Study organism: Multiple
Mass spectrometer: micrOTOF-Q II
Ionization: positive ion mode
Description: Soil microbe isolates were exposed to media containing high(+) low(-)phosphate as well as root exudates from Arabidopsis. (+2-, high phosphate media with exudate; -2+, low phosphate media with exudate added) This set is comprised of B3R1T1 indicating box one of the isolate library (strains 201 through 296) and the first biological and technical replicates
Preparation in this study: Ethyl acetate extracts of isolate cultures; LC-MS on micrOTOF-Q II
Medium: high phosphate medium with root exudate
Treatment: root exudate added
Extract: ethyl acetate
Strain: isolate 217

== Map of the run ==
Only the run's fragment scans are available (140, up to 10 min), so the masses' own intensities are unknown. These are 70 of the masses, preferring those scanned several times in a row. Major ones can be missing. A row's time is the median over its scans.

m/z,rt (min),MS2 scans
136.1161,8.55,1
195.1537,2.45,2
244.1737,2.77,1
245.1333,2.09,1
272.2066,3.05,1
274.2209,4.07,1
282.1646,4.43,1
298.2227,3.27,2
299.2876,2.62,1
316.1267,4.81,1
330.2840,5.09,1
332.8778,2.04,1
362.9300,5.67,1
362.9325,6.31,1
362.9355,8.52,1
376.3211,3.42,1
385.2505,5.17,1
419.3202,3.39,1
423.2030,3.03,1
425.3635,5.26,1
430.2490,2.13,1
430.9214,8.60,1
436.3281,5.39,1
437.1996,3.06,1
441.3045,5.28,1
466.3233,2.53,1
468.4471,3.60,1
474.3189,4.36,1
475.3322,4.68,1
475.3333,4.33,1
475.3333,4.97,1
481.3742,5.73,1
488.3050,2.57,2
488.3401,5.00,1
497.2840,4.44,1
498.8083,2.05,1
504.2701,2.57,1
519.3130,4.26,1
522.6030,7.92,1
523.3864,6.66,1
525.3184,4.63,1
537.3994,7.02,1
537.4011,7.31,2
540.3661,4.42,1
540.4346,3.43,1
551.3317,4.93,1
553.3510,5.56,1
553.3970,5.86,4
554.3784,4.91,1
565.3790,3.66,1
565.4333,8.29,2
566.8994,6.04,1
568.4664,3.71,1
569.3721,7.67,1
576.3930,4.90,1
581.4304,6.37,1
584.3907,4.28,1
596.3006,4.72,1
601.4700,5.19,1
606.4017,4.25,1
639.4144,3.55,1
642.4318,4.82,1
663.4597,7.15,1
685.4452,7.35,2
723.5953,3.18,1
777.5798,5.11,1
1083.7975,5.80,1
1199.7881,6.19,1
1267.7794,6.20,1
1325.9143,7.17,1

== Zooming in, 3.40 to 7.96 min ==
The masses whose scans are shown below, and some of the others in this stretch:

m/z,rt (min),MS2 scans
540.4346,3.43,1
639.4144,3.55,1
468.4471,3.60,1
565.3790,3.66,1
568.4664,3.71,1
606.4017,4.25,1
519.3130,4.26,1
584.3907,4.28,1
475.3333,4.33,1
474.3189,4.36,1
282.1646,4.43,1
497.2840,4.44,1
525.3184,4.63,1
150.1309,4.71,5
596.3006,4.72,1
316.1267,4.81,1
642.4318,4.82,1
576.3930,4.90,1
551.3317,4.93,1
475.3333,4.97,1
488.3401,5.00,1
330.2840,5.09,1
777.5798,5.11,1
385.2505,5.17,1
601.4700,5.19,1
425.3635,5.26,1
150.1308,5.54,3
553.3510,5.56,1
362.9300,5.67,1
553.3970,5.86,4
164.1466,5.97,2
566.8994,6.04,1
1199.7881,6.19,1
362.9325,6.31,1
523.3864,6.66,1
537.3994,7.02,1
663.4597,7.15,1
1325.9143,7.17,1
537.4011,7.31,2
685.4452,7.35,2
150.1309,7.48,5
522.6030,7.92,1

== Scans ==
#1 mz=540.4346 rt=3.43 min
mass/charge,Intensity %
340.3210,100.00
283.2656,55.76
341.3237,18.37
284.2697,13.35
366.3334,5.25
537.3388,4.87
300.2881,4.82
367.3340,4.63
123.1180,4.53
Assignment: Likely formula C31H57NO6 ([M+H]+, ion C31H58NO6+). (p = 0.80). Likely class: Fatty Acyls.
Chance of each structure for C31H57NO6 [M+H]+: CCCCCCCCCCCCCCCC(=O)OCCN1C(C)(C)CC(OC(=O)CCC(=O)O)CC1(C)C (in silico) (0.23); none of these (0.77)

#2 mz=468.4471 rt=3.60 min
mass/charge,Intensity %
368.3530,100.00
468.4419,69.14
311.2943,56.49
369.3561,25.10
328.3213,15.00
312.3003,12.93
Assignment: Tentative composition C29H58NO3+. This scan alone may not settle the call. (p = 0.66).
Chance of each structure for C29H57NO3 [M+H]+: CCCCCCCCCCCCCCCCCC(=O)OCCN1C(C)(C)CC(O)CC1(C)C (0.47); none of these (0.53)

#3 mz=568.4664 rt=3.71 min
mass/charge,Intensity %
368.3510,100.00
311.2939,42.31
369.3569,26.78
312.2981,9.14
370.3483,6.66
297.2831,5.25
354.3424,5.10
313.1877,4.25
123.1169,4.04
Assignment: Assigned product ions: 368.3510 C23H46NO2+, 311.2939 C20H39O2+. Likely formula C33H61NO6 ([M+H]+, ion C33H62NO6+). (p = 0.87).
Chance of each structure for C33H61NO6 [M+H]+: CCCCCCCCCCCCCCCCCC(=O)OCCN1C(C)(C)CC(OC(=O)CCC(=O)O)CC1(C)C (in silico) (0.22); none of these (0.78)

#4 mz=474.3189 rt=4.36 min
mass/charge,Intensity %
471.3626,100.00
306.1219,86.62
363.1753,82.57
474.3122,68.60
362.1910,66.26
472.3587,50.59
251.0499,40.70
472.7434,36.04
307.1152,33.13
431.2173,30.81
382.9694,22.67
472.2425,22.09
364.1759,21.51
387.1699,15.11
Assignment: Tentative composition C28H45NO3P+. This scan alone may not settle the call. Some main peaks are unassigned, so the spectrum may be mixed.

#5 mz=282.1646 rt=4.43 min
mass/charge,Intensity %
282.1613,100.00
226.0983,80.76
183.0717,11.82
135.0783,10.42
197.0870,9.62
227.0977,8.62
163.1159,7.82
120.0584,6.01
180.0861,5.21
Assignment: [M+H]+ of C17H19N3O; best candidate, uncertain: 2-(benzotriazol-2-yl)-6-tert-butyl-4-methylphenol, Cc1cc(-n2nc3ccccc3n2)c(O)c(C(C)(C)C)c1. (p = 0.52). Likely class: Azoles.
Chance of each structure for C17H19N3O [M+H]+: 2-(benzotriazol-2-yl)-6-tert-butyl-4-methylphenol, Cc1cc(-n2nc3ccccc3n2)c(O)c(C(C)(C)C)c1 (0.52); 2-(benzotriazol-2-yl)-6-tert-butyl-3-methylphenol, Cc1ccc(C(C)(C)C)c(O)c1-n1nc2ccccc2n1 (0.05); 2-(benzotriazol-2-yl)-4-tert-butyl-6-methylphenol, Cc1cc(C(C)(C)C)cc(-n2nc3ccccc3n2)c1O (0.03); 2-(benzotriazol-2-yl)-5-tert-butyl-4-methylphenol, Cc1cc(-n2nc3ccccc3n2)c(O)cc1C(C)(C)C (0.03); none of these (0.37)

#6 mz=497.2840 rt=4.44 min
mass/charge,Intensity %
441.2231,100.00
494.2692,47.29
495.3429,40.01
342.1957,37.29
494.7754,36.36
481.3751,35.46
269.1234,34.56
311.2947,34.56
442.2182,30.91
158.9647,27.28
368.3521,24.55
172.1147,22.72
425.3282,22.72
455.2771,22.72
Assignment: Mass differences fit C4H8 to 441.2231. Ion formula C28H43NaO4P+; adduct and structure open. Another ion of the same compound would help confirm this.

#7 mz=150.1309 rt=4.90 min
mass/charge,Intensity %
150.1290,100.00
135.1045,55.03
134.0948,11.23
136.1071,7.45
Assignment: Tentative composition C10H16N+. (p = 0.90)

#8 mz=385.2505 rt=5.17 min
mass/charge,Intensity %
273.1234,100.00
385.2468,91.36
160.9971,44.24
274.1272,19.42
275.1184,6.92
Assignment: Likely formula C19H36N4S2 ([M+H]+, ion C19H37N4S2+). (p = 0.71).
Chance of each structure for C19H36N4S2 [M+H]+: 6-(dioctylamino)-1H-1,3,5-triazine-2,4-dithione, CCCCCCCCN(CCCCCCCC)c1nc(=S)[nH]c(=S)[nH]1 (0.10); 6-[bis(2-ethylhexyl)amino]-1H-1,3,5-triazine-2,4-dithione, CCCCC(CC)CN(CC(CC)CCCC)c1nc(=S)[nH]c(=S)[nH]1 (0.06); none of these (0.84)

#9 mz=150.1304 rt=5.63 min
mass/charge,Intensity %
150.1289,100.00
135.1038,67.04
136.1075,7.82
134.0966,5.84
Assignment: Tentative composition C10H16N+. (p = 0.90)

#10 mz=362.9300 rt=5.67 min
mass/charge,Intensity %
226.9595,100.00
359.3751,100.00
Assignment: Likely salt cluster ion. This scan alone may not settle the call. (p = 0.78)

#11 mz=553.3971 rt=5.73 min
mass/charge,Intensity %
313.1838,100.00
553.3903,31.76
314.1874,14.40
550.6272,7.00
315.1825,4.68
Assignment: Tentative composition C30H58NaO5S+. This scan alone may not settle the call. (p = 0.57).
Chance of each structure for C30H58O5S [M+Na]+: Didodecyl 3,3'-sulphinylbispropionate, CCCCCCCCCCCCOC(=O)CC[S+]([O-])CCC(=O)OCCCCCCCCCCCC (0.20); none of these (0.80)

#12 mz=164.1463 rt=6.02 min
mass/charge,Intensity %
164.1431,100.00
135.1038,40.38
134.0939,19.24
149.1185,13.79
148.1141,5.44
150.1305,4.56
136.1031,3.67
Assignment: Likely formula C11H17N ([M+H]+, ion C11H18N+). (p = 0.74)

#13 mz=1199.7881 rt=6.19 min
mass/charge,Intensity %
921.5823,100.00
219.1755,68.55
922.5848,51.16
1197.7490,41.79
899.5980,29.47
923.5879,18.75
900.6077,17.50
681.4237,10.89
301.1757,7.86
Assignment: Assigned ions: 301.1757 C17H26NaO3+, 219.1755 C15H23O+. [M+Na]+ of C73H108O12; best candidate, uncertain: Antioxidant 1010, CC(C)(C)c1cc(CCC(=O)OCC(COC(=O)CCc2cc(C(C)(C)C)c(O)c(C(C)(C)C)c2)(COC(=O)CCc2cc(C(C)(C)C)c(O)c(C(C)(C)C)c2)COC(=O)CCc2cc(C(C)(C)C)c(O)c(C(C)(C)C)c2)cc(C(C)(C)C)c1O. (p = 0.69).
Chance of each structure for C73H108O12 [M+Na]+: Antioxidant 1010, CC(C)(C)c1cc(CCC(=O)OCC(COC(=O)CCc2cc(C(C)(C)C)c(O)c(C(C)(C)C)c2)(COC(=O)CCc2cc(C(C)(C)C)c(O)c(C(C)(C)C)c2)COC(=O)CCc2cc(C(C)(C)C)c(O)c(C(C)(C)C)c2)cc(C(C)(C)C)c1O (0.69); none of these (0.31)

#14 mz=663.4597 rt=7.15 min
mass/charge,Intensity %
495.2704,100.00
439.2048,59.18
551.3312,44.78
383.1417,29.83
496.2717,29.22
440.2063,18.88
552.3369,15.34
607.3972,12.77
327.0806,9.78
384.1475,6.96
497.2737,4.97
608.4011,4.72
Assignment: Mass differences fit C4H8 to 607.3972. [M+H]+ of C42H63O4P; best candidate, uncertain: Tris(2,4-di-tert-butylphenyl)phosphate, CC(C)(C)c1ccc(OP(=O)(Oc2ccc(C(C)(C)C)cc2C(C)(C)C)Oc2ccc(C(C)(C)C)cc2C(C)(C)C)c(C(C)(C)C)c1. This scan alone may not settle the call. (p = 0.53).
Chance of each structure for C42H63O4P [M+H]+: Tris(2,4-di-tert-butylphenyl)phosphate, CC(C)(C)c1ccc(OP(=O)(Oc2ccc(C(C)(C)C)cc2C(C)(C)C)Oc2ccc(C(C)(C)C)cc2C(C)(C)C)c(C(C)(C)C)c1 (0.53); none of these (0.47)

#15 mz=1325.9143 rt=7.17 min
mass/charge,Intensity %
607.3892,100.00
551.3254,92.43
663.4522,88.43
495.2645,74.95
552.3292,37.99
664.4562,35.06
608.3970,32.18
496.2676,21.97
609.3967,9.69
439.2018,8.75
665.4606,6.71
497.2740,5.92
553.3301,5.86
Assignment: Comes out with scan 14, and the two masses fit one molecule, C42H63O4P, as [M+H]+ there and [2M+H]+ here. So this ion is probably C84H127O8P2+.

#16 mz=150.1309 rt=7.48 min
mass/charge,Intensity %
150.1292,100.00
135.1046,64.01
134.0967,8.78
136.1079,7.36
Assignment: Tentative composition C10H16N+. (p = 0.90)

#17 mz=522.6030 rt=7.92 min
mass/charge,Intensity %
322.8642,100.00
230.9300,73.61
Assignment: Tentative composition C36H76N+. This scan alone may not settle the call.

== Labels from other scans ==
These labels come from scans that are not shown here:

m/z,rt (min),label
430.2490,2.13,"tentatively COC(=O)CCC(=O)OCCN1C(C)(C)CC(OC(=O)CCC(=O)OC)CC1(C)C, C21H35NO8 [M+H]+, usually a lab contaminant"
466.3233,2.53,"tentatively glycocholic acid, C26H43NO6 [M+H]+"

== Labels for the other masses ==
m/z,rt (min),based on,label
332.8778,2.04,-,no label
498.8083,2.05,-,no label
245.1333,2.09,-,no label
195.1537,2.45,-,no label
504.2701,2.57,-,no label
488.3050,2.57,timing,probably [M+Na]+ of the molecule that gives 466.3233 (tentatively glycocholic acid)
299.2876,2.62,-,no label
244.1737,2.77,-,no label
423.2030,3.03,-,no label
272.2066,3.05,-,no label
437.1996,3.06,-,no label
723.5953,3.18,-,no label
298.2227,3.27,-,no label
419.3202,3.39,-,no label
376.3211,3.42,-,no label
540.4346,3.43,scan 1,probably C31H57NO6 [M+H]+
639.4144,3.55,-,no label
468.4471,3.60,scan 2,tentatively C29H58NO3+
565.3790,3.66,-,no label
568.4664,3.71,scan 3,probably C33H61NO6 [M+H]+
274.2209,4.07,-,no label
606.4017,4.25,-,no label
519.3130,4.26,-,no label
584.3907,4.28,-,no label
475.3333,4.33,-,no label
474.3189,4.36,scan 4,tentatively C28H45NO3P+ (the spectrum may be mixed)
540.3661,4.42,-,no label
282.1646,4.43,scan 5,"tentatively 2-(benzotriazol-2-yl)-6-tert-butyl-4-methylphenol, C17H19N3O [M+H]+, usually a lab contaminant"
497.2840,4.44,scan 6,probably C28H43NaO4P+
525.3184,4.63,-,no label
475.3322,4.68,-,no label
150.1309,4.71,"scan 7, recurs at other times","tentatively C10H16N+ (perhaps background, or a peak's tail)"
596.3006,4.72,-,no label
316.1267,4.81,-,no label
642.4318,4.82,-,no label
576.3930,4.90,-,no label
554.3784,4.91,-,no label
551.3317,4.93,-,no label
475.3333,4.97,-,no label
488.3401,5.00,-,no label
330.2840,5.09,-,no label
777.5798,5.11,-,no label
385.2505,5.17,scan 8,probably C19H36N4S2 [M+H]+
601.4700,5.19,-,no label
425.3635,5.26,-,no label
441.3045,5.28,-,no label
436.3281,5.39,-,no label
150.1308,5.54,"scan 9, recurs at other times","tentatively C10H16N+ (perhaps background, or a peak's tail)"
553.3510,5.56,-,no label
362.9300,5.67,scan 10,probably a salt cluster ion
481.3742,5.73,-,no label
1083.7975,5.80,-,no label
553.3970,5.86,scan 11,tentatively C30H58NaO5S+
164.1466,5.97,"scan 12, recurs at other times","probably C11H17N [M+H]+ (perhaps background, or a peak's tail)"
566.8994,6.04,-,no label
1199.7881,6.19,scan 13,"tentatively Antioxidant 1010, C73H108O12 [M+Na]+, usually a lab contaminant"
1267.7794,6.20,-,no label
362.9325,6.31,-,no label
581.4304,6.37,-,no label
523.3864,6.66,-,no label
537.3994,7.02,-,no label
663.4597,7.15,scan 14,"tentatively Tris(2,4-di-tert-butylphenyl)phosphate, C42H63O4P [M+H]+, usually a lab contaminant"
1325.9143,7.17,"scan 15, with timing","probably [2M+H]+ of the molecule that gives 663.4597 (tentatively Tris(2,4-di-tert-butylphenyl)phosphate), usually a lab contaminant"
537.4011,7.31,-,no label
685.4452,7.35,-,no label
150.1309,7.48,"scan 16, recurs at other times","tentatively C10H16N+ (perhaps background, or a peak's tail)"
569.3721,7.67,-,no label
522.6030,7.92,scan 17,tentatively C36H76N+
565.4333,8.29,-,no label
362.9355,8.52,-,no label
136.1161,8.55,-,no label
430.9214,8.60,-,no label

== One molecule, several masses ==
- At 2.53 min, 2 masses probably come from one molecule, tentatively glycocholic acid (C26H43NO6): 466.3233 [M+H]+ and 488.3050 [M+Na]+.
- At 7.15 min, 2 masses probably come from one molecule, tentatively Tris(2,4-di-tert-butylphenyl)phosphate (C42H63O4P), usually a lab contaminant: 663.4597 [M+H]+ and 1325.9143 [2M+H]+.